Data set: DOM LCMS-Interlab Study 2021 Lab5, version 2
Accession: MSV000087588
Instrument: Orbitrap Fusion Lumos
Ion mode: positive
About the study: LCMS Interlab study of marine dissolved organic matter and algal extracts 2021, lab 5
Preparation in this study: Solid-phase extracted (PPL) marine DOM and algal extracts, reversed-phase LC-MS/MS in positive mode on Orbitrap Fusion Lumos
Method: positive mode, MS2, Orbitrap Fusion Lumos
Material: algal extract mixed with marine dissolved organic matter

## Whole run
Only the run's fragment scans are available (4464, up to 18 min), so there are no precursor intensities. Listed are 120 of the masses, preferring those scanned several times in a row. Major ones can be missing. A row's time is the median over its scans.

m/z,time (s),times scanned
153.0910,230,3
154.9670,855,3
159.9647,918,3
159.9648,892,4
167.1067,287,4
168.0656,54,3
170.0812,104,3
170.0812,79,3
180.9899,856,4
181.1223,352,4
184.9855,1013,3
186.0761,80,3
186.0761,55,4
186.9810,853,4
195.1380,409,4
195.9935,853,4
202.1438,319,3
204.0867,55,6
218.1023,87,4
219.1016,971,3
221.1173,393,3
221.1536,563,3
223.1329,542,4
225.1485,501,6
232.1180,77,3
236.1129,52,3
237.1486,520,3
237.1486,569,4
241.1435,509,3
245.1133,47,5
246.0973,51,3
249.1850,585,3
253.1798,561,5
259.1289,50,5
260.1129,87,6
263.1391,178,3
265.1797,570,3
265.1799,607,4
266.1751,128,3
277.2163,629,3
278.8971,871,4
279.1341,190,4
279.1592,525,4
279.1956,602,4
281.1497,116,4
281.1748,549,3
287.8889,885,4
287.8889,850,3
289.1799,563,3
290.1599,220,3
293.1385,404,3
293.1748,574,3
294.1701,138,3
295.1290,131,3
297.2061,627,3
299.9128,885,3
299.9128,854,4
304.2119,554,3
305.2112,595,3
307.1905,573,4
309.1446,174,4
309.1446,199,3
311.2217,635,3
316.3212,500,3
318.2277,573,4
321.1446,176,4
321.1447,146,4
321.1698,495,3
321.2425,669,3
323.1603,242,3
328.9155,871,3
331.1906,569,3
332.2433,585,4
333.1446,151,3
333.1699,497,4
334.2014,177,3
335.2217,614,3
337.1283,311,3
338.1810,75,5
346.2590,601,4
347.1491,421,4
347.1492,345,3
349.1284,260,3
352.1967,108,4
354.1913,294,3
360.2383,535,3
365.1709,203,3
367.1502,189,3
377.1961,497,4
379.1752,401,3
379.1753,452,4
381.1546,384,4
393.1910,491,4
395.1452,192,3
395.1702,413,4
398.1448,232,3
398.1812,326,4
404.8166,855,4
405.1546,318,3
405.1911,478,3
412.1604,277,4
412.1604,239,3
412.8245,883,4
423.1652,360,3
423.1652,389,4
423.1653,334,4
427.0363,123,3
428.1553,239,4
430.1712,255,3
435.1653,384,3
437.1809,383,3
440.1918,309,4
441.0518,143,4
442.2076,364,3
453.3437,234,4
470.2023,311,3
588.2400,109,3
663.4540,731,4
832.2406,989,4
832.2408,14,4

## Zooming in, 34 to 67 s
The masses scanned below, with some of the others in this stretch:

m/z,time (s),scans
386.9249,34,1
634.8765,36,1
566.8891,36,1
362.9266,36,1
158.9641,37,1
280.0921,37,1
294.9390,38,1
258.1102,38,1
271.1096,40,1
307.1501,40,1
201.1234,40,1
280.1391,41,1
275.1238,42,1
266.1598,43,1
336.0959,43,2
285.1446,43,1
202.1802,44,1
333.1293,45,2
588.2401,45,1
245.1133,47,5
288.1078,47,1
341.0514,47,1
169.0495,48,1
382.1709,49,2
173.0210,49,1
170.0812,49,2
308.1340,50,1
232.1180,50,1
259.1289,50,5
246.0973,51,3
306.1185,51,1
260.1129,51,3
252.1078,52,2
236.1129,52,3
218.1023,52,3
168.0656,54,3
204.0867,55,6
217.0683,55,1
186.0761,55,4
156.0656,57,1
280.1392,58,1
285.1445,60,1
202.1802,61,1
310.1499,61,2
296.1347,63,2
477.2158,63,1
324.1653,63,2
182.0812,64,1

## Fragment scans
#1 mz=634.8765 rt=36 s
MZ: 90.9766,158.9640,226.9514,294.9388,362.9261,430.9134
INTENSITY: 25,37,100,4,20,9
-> Likely salt cluster ion.

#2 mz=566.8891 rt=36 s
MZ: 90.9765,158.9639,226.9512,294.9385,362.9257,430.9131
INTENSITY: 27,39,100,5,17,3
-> Likely salt cluster ion.

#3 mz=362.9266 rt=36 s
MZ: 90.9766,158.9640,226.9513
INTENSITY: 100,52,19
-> Likely salt cluster ion.

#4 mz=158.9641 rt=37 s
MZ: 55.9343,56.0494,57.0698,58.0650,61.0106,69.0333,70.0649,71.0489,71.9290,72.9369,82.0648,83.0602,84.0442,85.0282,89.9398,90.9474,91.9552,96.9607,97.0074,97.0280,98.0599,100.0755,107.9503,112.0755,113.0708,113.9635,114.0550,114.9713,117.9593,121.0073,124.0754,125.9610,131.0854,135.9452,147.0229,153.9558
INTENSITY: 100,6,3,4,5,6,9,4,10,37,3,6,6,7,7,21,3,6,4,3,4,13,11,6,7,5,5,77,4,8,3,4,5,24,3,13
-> Likely salt cluster ion.

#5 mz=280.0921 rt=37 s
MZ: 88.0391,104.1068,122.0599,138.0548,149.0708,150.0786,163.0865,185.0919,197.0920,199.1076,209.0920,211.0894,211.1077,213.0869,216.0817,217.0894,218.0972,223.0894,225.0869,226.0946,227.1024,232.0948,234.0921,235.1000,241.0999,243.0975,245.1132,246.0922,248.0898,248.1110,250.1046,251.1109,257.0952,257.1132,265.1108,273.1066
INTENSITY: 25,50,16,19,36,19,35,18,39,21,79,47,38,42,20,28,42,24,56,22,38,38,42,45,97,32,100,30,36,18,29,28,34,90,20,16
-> Composition C8H20NNaO6P+; not identified further. A better scan would help confirm this.

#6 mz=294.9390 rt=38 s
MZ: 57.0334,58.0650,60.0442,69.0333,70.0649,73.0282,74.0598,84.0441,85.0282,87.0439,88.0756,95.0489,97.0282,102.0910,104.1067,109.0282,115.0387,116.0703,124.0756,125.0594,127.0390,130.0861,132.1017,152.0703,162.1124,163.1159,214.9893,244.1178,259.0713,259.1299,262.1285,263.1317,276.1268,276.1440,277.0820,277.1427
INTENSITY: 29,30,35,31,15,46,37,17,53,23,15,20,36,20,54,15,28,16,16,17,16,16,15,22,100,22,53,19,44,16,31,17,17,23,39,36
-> Likely salt cluster ion. A better scan would help confirm this.

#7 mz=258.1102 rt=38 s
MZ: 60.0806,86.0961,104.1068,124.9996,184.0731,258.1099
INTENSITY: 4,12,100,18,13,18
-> [M+H]+ of Glycero-3-phosphocholine (C8H20NO6P); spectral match. C[N+](C)(C)CCOP(=O)([O-])OCC(O)CO.
Peaks:
60.0806: C3H10N+
86.0961: C5H12N+
104.1068: C5H14NO+
124.9996: C2H6O4P+
184.0731: C5H15NO4P+ (C3H6O2 lost)
258.1099: precursor

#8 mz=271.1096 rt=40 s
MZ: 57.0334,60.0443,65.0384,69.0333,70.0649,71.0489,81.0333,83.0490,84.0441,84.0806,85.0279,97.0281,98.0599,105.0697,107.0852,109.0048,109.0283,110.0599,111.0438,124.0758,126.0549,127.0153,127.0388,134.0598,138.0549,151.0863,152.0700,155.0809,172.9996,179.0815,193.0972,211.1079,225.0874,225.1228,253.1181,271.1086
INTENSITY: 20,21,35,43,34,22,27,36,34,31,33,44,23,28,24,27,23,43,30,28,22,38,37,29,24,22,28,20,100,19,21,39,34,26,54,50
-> By mass alone: 155.0809 C7H11N2O2+, 152.0700 C8H10NO2+, 151.0863 C8H11N2O+, 138.0549 C7H8NO2+, 127.0388 C6H7O3+, 126.0549 C6H8NO2+, 124.0758 C7H10NO+, 111.0438 C6H7O2+, 110.0599 C6H8NO+, 109.0283 C6H5O2+, 107.0852 C8H11+, 105.0697 C8H9+, 98.0599 C5H8NO+, 97.0281 C5H5O2+, 85.0279 C4H5O2+, 84.0806 C5H10N+, 84.0441 C4H6NO+, 83.0490 C5H7O+, 81.0333 C5H5O+, 71.0489 C4H7O+, 70.0649 C4H8N+, 69.0333 C4H5O+, 65.0384 C5H5+, 60.0443 C2H6NO+, 57.0334 C3H5O+. Possible markers: 84.0806 (lysine or pipecolate immonium), 84.0441 (glutamate or glutamine fragment), 70.0649 (proline immonium).

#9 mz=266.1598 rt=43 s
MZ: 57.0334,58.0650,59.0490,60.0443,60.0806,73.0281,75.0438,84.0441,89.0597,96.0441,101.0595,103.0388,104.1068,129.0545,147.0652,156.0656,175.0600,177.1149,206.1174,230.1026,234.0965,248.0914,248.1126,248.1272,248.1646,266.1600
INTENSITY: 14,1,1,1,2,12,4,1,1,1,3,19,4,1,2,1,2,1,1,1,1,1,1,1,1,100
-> Ion formula probably C11H24NO6+. The call may need more than this one scan.
Peaks:
57.0334: C3H5O+
58.0650: C3H8N+
60.0806: C3H10N+
73.0281: C3H5O2+
75.0438: C3H7O2+
101.0595: C5H9O2+
103.0388: C4H7O3+
104.1068: C5H14NO+
129.0545: C6H9O3+
147.0652: C6H11O4+
266.1600: precursor
Possible structures for C11H24NO6 [M]+ (probability):
C[N+](C)(C)CCOC1OC(CO)C(O)C(O)C1O 0.30
C[N+](C)(C)CCOCC1OC(O)C(O)C(O)C1O 0.03
other 0.67

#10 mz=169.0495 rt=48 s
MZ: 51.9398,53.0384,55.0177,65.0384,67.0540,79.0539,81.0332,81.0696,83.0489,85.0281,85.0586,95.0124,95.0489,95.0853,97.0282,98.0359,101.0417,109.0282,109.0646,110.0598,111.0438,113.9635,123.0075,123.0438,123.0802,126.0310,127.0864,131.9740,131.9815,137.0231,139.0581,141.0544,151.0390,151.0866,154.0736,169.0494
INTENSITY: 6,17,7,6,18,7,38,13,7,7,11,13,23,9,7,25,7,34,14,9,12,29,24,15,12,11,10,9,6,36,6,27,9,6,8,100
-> Ion C8H9O4+, likely [M+H]+ of C8H8O4; structure open.
Peaks:
53.0384: C4H5+
55.0177: C3H3O+
65.0384: C5H5+
67.0540: C5H7+
79.0539: C6H7+ (C2H2O4 lost)
81.0332: C5H5O+ (C3H4O3 lost)
81.0696: C6H9+ (C2O4 lost)
83.0489: C5H7O+ (C3H2O3 lost)
85.0281: C4H5O2+ (C4H4O2 lost)
95.0124: C5H3O2+ (C3H6O2 lost)
95.0489: C6H7O+ (C2H2O3 lost)
97.0282: C5H5O2+ (C3H4O2 lost)
109.0282: C6H5O2+ (C2H4O2 lost)
111.0438: C6H7O2+ (C2H2O2 lost)
123.0438: C7H7O2+ (CH2O2 lost)
126.0310: C6H6O3+•
137.0231: C7H5O3+ (CH4O lost)
141.0544: C7H9O3+ (CO lost)
151.0390: C8H7O3+ (H2O lost)
169.0494: precursor

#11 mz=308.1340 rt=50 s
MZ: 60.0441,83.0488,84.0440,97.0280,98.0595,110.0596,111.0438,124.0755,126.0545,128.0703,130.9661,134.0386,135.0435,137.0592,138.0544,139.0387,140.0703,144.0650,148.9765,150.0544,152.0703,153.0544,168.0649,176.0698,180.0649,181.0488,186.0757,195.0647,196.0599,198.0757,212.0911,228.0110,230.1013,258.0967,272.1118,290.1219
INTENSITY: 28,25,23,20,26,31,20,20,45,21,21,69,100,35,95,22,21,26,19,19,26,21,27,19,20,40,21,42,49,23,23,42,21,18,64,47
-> Ion C12H22NO8+, likely [M+H]+ of C12H21NO8; structure open.
Peaks:
60.0441: C2H6NO+
83.0488: C5H7O+
84.0440: C4H6NO+
97.0280: C5H5O2+
98.0595: C5H8NO+
110.0596: C6H8NO+
111.0438: C6H7O2+
124.0755: C7H10NO+
126.0545: C6H8NO2+
128.0703: C6H10NO2+
135.0435: C8H7O2+
137.0592: C8H9O2+
138.0544: C7H8NO2+
139.0387: C7H7O3+
140.0703: C7H10NO2+
144.0650: C6H10NO3+
150.0544: C8H8NO2+
152.0703: C8H10NO2+
153.0544: C8H9O3+
168.0649: C8H10NO3+
176.0698: C10H10NO2+
180.0649: C9H10NO3+
181.0488: C9H9O4+
186.0757: C8H12NO4+
195.0647: C10H11O4+
196.0599: C9H10NO4+
198.0757: C9H12NO4+
212.0911: C10H14NO4+
230.1013: C10H16NO5+ (C2H6O3 lost)
258.0967: C11H16NO6+
272.1118: C12H18NO6+ (2 H2O lost)

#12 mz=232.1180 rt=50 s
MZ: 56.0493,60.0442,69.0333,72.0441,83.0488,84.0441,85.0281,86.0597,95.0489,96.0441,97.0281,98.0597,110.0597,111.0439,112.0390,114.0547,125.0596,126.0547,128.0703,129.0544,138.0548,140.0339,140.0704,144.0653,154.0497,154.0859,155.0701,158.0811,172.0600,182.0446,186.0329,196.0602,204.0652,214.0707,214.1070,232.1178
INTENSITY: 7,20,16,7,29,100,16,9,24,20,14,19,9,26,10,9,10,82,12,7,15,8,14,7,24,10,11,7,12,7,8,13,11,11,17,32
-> Composition C10H18NO5+; not identified further.
Peaks:
56.0493: C3H6N+
60.0442: C2H6NO+
69.0333: C4H5O+
72.0441: C3H6NO+
83.0488: C5H7O+
84.0441: C4H6NO+
85.0281: C4H5O2+
86.0597: C4H8NO+
95.0489: C6H7O+
96.0441: C5H6NO+
97.0281: C5H5O2+
98.0597: C5H8NO+
110.0597: C6H8NO+
111.0439: C6H7O2+
112.0390: C5H6NO2+
114.0547: C5H8NO2+
125.0596: C7H9O2+
126.0547: C6H8NO2+
128.0703: C6H10NO2+
129.0544: C6H9O3+
138.0548: C7H8NO2+
140.0704: C7H10NO2+ (C3H8O3 lost)
144.0653: C6H10NO3+ (C4H8O2 lost)
154.0497: C7H8NO3+
154.0859: C8H12NO2+ (C2H6O3 lost)
155.0701: C8H11O3+ (C2H7NO2 lost)
158.0811: C7H12NO3+ (C3H6O2 lost)
172.0600: C7H10NO4+ (C3H8O lost)
214.1070: C10H16NO4+ (H2O lost)
232.1178: precursor

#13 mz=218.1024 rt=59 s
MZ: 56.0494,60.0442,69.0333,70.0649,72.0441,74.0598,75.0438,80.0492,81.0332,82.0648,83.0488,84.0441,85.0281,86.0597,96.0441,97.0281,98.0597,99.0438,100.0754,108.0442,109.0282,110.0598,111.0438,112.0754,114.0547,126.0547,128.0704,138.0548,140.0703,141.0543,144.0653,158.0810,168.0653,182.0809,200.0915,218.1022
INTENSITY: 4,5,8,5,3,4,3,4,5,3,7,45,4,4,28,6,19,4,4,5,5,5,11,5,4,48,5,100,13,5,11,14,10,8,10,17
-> Composition C9H16NO5+; not identified further. Possibly formed in the source.
Peaks:
60.0442: C2H6NO+
69.0333: C4H5O+
70.0649: C4H8N+
80.0492: C5H6N+
81.0332: C5H5O+
83.0488: C5H7O+
84.0441: C4H6NO+
85.0281: C4H5O2+
86.0597: C4H8NO+
96.0441: C5H6NO+
97.0281: C5H5O2+
98.0597: C5H8NO+
108.0442: C6H6NO+
109.0282: C6H5O2+
110.0598: C6H8NO+
111.0438: C6H7O2+
112.0754: C6H10NO+
114.0547: C5H8NO2+
126.0547: C6H8NO2+ (C3H8O3 lost)
128.0704: C6H10NO2+ (C3H6O3 lost)
138.0548: C7H8NO2+
140.0703: C7H10NO2+ (C2H6O3 lost)
141.0543: C7H9O3+ (C2H7NO2 lost)
144.0653: C6H10NO3+ (C3H6O2 lost)
158.0810: C7H12NO3+ (C2H4O2 lost)
168.0653: C8H10NO3+
182.0809: C9H12NO3+ (2 H2O lost)
200.0915: C9H14NO4+ (H2O lost)
218.1022: precursor

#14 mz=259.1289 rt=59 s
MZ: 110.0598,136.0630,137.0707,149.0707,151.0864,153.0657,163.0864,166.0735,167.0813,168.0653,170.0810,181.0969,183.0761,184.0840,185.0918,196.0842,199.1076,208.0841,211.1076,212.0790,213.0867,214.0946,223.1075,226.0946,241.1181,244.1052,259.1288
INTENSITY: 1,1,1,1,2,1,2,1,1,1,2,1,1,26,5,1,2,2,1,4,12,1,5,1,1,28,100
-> Ion C11H19N2O5+, likely [M+H]+ of C11H18N2O5; structure open.
Peaks:
137.0707: C7H9N2O+
151.0864: C8H11N2O+
153.0657: C7H9N2O2+
163.0864: C9H11N2O+
170.0810: C8H12NO3+ (C3H7NO2 lost)
183.0761: C8H11N2O3+ (C3H8O2 lost)
184.0840: C8H12N2O3+•
185.0918: C8H13N2O3+ (C3H6O2 lost)
199.1076: C9H15N2O3+ (C2H4O2 lost)
211.1076: C10H15N2O3+ (CH4O2 lost)
212.0790: C9H12N2O4+•
213.0867: C9H13N2O4+ (C2H6O lost)
223.1075: C11H15N2O3+ (2 H2O lost)
241.1181: C11H17N2O4+ (H2O lost)
244.1052: C10H16N2O5+•
259.1288: precursor
Possible structures for C11H18N2O5 [M+H]+ (probability):
aplysiapalythine C, CN=C1CC(O)(CO)CC(NCC(=O)O)=C1OC 0.29
COC1=C(NC=C(O)CO)CC(O)(CO)CC1=N (in silico) 0.06
other 0.65

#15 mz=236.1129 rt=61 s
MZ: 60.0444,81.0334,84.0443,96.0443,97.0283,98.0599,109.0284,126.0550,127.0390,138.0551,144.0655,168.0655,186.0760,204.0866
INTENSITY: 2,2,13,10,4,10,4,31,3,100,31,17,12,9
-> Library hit: Methyl 2-acetamido-2-deoxy-beta-D-glucopyranoside; C9H17NO6; [M+H]+; COC1OC(CO)C(O)C(O)C1NC(C)=O.
Peaks:
84.0443: C4H6NO+
96.0443: C5H6NO+
126.0550: C6H8NO2+
138.0551: C7H8NO2+
144.0655: C6H10NO3+ (C3H8O3 lost)
168.0655: C8H10NO3+
186.0760: C8H12NO4+
204.0866: C8H14NO5+ HexNAc oxonium

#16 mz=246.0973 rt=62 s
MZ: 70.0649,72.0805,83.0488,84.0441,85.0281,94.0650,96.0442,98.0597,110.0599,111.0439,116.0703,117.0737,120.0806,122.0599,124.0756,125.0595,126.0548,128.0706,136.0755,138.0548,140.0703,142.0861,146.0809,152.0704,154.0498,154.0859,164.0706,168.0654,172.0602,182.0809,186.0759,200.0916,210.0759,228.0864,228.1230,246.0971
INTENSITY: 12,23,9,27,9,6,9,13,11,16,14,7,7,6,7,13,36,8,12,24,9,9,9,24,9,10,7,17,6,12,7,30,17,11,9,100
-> Composition C10H16NO6+; not identified further.
Peaks:
70.0649: C4H8N+
72.0805: C4H10N+
83.0488: C5H7O+
84.0441: C4H6NO+
85.0281: C4H5O2+
94.0650: C6H8N+
96.0442: C5H6NO+
98.0597: C5H8NO+
110.0599: C6H8NO+
111.0439: C6H7O2+
116.0703: C5H10NO2+
120.0806: C8H10N+
122.0599: C7H8NO+
124.0756: C7H10NO+
125.0595: C7H9O2+
126.0548: C6H8NO2+
128.0706: C6H10NO2+
136.0755: C8H10NO+
138.0548: C7H8NO2+
140.0703: C7H10NO2+
142.0861: C7H12NO2+
146.0809: C6H12NO3+
152.0704: C8H10NO2+ (C2H6O4 lost)
154.0498: C7H8NO3+ (C3H8O3 lost)
154.0859: C8H12NO2+ (C2H4O4 lost)
164.0706: C9H10NO2+
168.0654: C8H10NO3+ (C2H6O3 lost)
172.0602: C7H10NO4+ (C3H6O2 lost)
182.0809: C9H12NO3+ (CH2O2 + H2O lost)
186.0759: C8H12NO4+ (C2H4O2 lost)
200.0916: C9H14NO4+ (CH2O2 lost)
210.0759: C10H12NO4+ (2 H2O lost)
228.0864: C10H14NO5+ (H2O lost)
246.0971: precursor

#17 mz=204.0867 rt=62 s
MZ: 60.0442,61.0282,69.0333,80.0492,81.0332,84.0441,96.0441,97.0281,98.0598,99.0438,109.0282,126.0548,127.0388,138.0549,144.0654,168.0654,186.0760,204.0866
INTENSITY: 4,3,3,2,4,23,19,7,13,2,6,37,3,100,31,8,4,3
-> Composition C8H14NO5+; not identified further. Possibly formed in the source.
Peaks:
84.0441: C4H6NO+
96.0441: C5H6NO+
97.0281: C5H5O2+
98.0598: C5H8NO+
109.0282: C6H5O2+
126.0548: C6H8NO2+ (C2H6O3 lost)
138.0549: C7H8NO2+
144.0654: C6H10NO3+ (C2H4O2 lost)
168.0654: C8H10NO3+ (2 H2O lost)
186.0760: C8H12NO4+ (H2O lost)
204.0866: precursor

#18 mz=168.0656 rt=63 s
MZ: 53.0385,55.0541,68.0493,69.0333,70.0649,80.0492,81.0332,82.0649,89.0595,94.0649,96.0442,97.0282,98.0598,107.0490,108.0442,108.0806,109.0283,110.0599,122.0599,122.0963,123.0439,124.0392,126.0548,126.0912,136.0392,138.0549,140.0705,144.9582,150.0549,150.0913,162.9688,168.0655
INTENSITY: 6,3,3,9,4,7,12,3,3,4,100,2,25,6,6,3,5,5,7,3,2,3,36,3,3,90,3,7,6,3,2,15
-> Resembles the [M+H-2H2O]+ spectrum of N-acetylglucosamine (CC(=O)NC1C(O)OC(CO)C(O)C1O, m/z 186.0761); the precursor differs by -H2O. Ion formula C8H10NO3+. The link is tentative.
Peaks:
53.0385: C4H5+
68.0493: C4H6N+
69.0333: C4H5O+ (C4H5NO2 lost)
70.0649: C4H8N+ (C4H2O3 lost)
80.0492: C5H6N+ (C3H4O3 lost)
81.0332: C5H5O+ (C3H5NO2 lost)
96.0442: C5H6NO+ (C3H4O2 lost)
97.0282: C5H5O2+ (C3H5NO lost)
98.0598: C5H8NO+ (C3H2O2 lost)
108.0442: C6H6NO+ (C2H4O2 lost)
109.0283: C6H5O2+ (C2H5NO lost)
126.0548: C6H8NO2+ (C2H2O lost)
138.0549: C7H8NO2+ (CH2O lost)
150.0549: C8H8NO2+ (H2O lost)
168.0655: precursor

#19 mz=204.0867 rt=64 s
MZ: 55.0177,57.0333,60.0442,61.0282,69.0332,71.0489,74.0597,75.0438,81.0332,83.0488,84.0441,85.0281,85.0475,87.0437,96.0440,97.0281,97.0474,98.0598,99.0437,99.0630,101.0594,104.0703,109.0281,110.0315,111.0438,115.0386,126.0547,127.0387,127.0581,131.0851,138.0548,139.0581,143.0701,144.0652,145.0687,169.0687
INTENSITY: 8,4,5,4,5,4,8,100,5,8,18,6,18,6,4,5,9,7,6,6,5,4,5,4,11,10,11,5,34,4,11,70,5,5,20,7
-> Composition C8H14NO5+; not identified further. Possibly formed in the source.
Peaks:
55.0177: C3H3O+
57.0333: C3H5O+
60.0442: C2H6NO+
69.0332: C4H5O+
74.0597: C3H8NO+
75.0438: C3H7O2+
81.0332: C5H5O+
83.0488: C5H7O+
84.0441: C4H6NO+
85.0281: C4H5O2+
87.0437: C4H7O2+
97.0281: C5H5O2+
98.0598: C5H8NO+
99.0437: C5H7O2+
101.0594: C5H9O2+
104.0703: C4H10NO2+
109.0281: C6H5O2+
111.0438: C6H7O2+ (C2H7NO3 lost)
115.0386: C5H7O3+ (C3H7NO2 lost)
126.0547: C6H8NO2+ (C2H6O3 lost)
127.0387: C6H7O3+ (C2H7NO2 lost)
138.0548: C7H8NO2+
143.0701: C7H11O3+ (CH3NO2 lost)
144.0652: C6H10NO3+ (C2H4O2 lost)

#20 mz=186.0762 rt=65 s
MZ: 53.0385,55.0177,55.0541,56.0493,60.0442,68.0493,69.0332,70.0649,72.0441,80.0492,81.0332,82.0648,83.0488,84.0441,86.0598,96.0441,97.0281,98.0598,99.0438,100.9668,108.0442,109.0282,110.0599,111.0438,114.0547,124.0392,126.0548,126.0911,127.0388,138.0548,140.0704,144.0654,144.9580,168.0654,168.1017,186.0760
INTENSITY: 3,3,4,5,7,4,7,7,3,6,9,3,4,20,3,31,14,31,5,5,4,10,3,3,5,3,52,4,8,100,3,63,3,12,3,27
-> Composition C8H12NO4+; not identified further. Possibly formed in the source.
Peaks:
56.0493: C3H6N+
60.0442: C2H6NO+
69.0332: C4H5O+
70.0649: C4H8N+
80.0492: C5H6N+
81.0332: C5H5O+
84.0441: C4H6NO+
96.0441: C5H6NO+ (C3H6O3 lost)
97.0281: C5H5O2+ (C3H7NO2 lost)
98.0598: C5H8NO+ (C3H4O3 lost)
99.0438: C5H7O2+ (C3H5NO2 lost)
108.0442: C6H6NO+ (C2H6O3 lost)
109.0282: C6H5O2+ (C2H7NO2 lost)
114.0547: C5H8NO2+ (C3H4O2 lost)
126.0548: C6H8NO2+ (C2H4O2 lost)
127.0388: C6H7O3+ (C2H5NO lost)
138.0548: C7H8NO2+ (CH4O2 lost)
144.0654: C6H10NO3+ (C2H2O lost)
168.0654: C8H10NO3+ (H2O lost)
186.0760: precursor

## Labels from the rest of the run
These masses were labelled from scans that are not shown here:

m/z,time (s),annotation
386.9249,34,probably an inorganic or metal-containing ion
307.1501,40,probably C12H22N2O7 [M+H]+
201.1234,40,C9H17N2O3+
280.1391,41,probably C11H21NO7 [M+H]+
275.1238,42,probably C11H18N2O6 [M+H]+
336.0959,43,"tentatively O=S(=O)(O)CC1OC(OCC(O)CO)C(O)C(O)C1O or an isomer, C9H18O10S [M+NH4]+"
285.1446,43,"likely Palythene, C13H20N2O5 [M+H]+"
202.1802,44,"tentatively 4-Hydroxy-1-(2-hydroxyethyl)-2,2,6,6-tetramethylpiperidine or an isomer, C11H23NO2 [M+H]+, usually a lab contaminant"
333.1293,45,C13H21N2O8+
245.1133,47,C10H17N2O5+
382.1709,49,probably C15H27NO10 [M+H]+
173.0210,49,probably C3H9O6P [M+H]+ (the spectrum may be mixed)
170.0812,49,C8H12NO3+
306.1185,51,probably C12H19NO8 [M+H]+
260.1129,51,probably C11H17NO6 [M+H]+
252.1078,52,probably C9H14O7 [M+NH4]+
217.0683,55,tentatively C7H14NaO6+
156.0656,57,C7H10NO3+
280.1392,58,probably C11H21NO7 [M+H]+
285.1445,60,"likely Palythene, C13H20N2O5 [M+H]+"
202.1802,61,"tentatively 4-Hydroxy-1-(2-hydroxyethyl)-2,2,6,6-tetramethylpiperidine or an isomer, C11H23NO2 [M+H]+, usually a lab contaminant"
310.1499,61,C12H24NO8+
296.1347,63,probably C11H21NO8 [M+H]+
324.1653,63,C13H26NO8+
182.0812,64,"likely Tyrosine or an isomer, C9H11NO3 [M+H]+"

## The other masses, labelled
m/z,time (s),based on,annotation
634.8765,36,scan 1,probably a salt cluster ion
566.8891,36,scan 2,probably a salt cluster ion
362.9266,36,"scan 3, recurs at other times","probably a salt cluster ion (perhaps background, or a peak's tail)"
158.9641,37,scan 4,probably a salt cluster ion
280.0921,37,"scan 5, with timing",probably [M+Na]+ of the molecule that gives 258.1102 (putatively Glycero-3-phosphocholine)
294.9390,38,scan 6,probably a salt cluster ion
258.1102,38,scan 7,"putatively Glycero-3-phosphocholine, C8H20NO6P [M+H]+"
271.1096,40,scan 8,not assigned
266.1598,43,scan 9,tentatively C11H24NO6+
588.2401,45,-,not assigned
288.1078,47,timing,probably [M+H-H2O]+ of the molecule that gives 306.1185 (C12H19NO8)
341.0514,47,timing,probably [M+Na]+ of the molecule that gives 336.0959 (tentatively O=S(=O)(O)CC1OC(OCC(O)CO)C(O)C(O)C1O or an isomer)
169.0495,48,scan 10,probably C8H8O4 [M+H]+
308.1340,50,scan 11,probably C12H21NO8 [M+H]+
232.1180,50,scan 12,C10H18NO5+
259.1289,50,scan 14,probably C11H18N2O5 [M+H]+
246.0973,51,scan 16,C10H16NO6+
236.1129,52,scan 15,"putatively Methyl 2-acetamido-2-deoxy-beta-D-glucopyranoside, C9H17NO6 [M+H]+"
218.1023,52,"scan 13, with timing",probably [M+H-H2O]+ of the molecule that gives 236.1129 (C9H17NO6)
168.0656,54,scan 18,C8H10NO3+
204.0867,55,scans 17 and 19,C8H14NO5+
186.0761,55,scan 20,C8H12NO4+
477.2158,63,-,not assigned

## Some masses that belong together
- At 38 s, 2 masses probably come from one molecule, putatively Glycero-3-phosphocholine (C8H20NO6P): 258.1102 [M+H]+ and 280.0921 [M+Na]+.
- At 43 s, 2 masses probably come from one molecule, tentatively O=S(=O)(O)CC1OC(OCC(O)CO)C(O)C(O)C1O or an isomer (C9H18O10S): 336.0959 [M+NH4]+ and 341.0514 [M+Na]+.
- At 51 s, 2 masses probably come from one molecule, C12H19NO8: 306.1185 [M+H]+ and 288.1078 [M+H-H2O]+.
- At 52 s, 2 masses probably come from one molecule, putatively Methyl 2-acetamido-2-deoxy-beta-D-glucopyranoside (C9H17NO6): 236.1129 [M+H]+ and 218.1023 [M+H-H2O]+.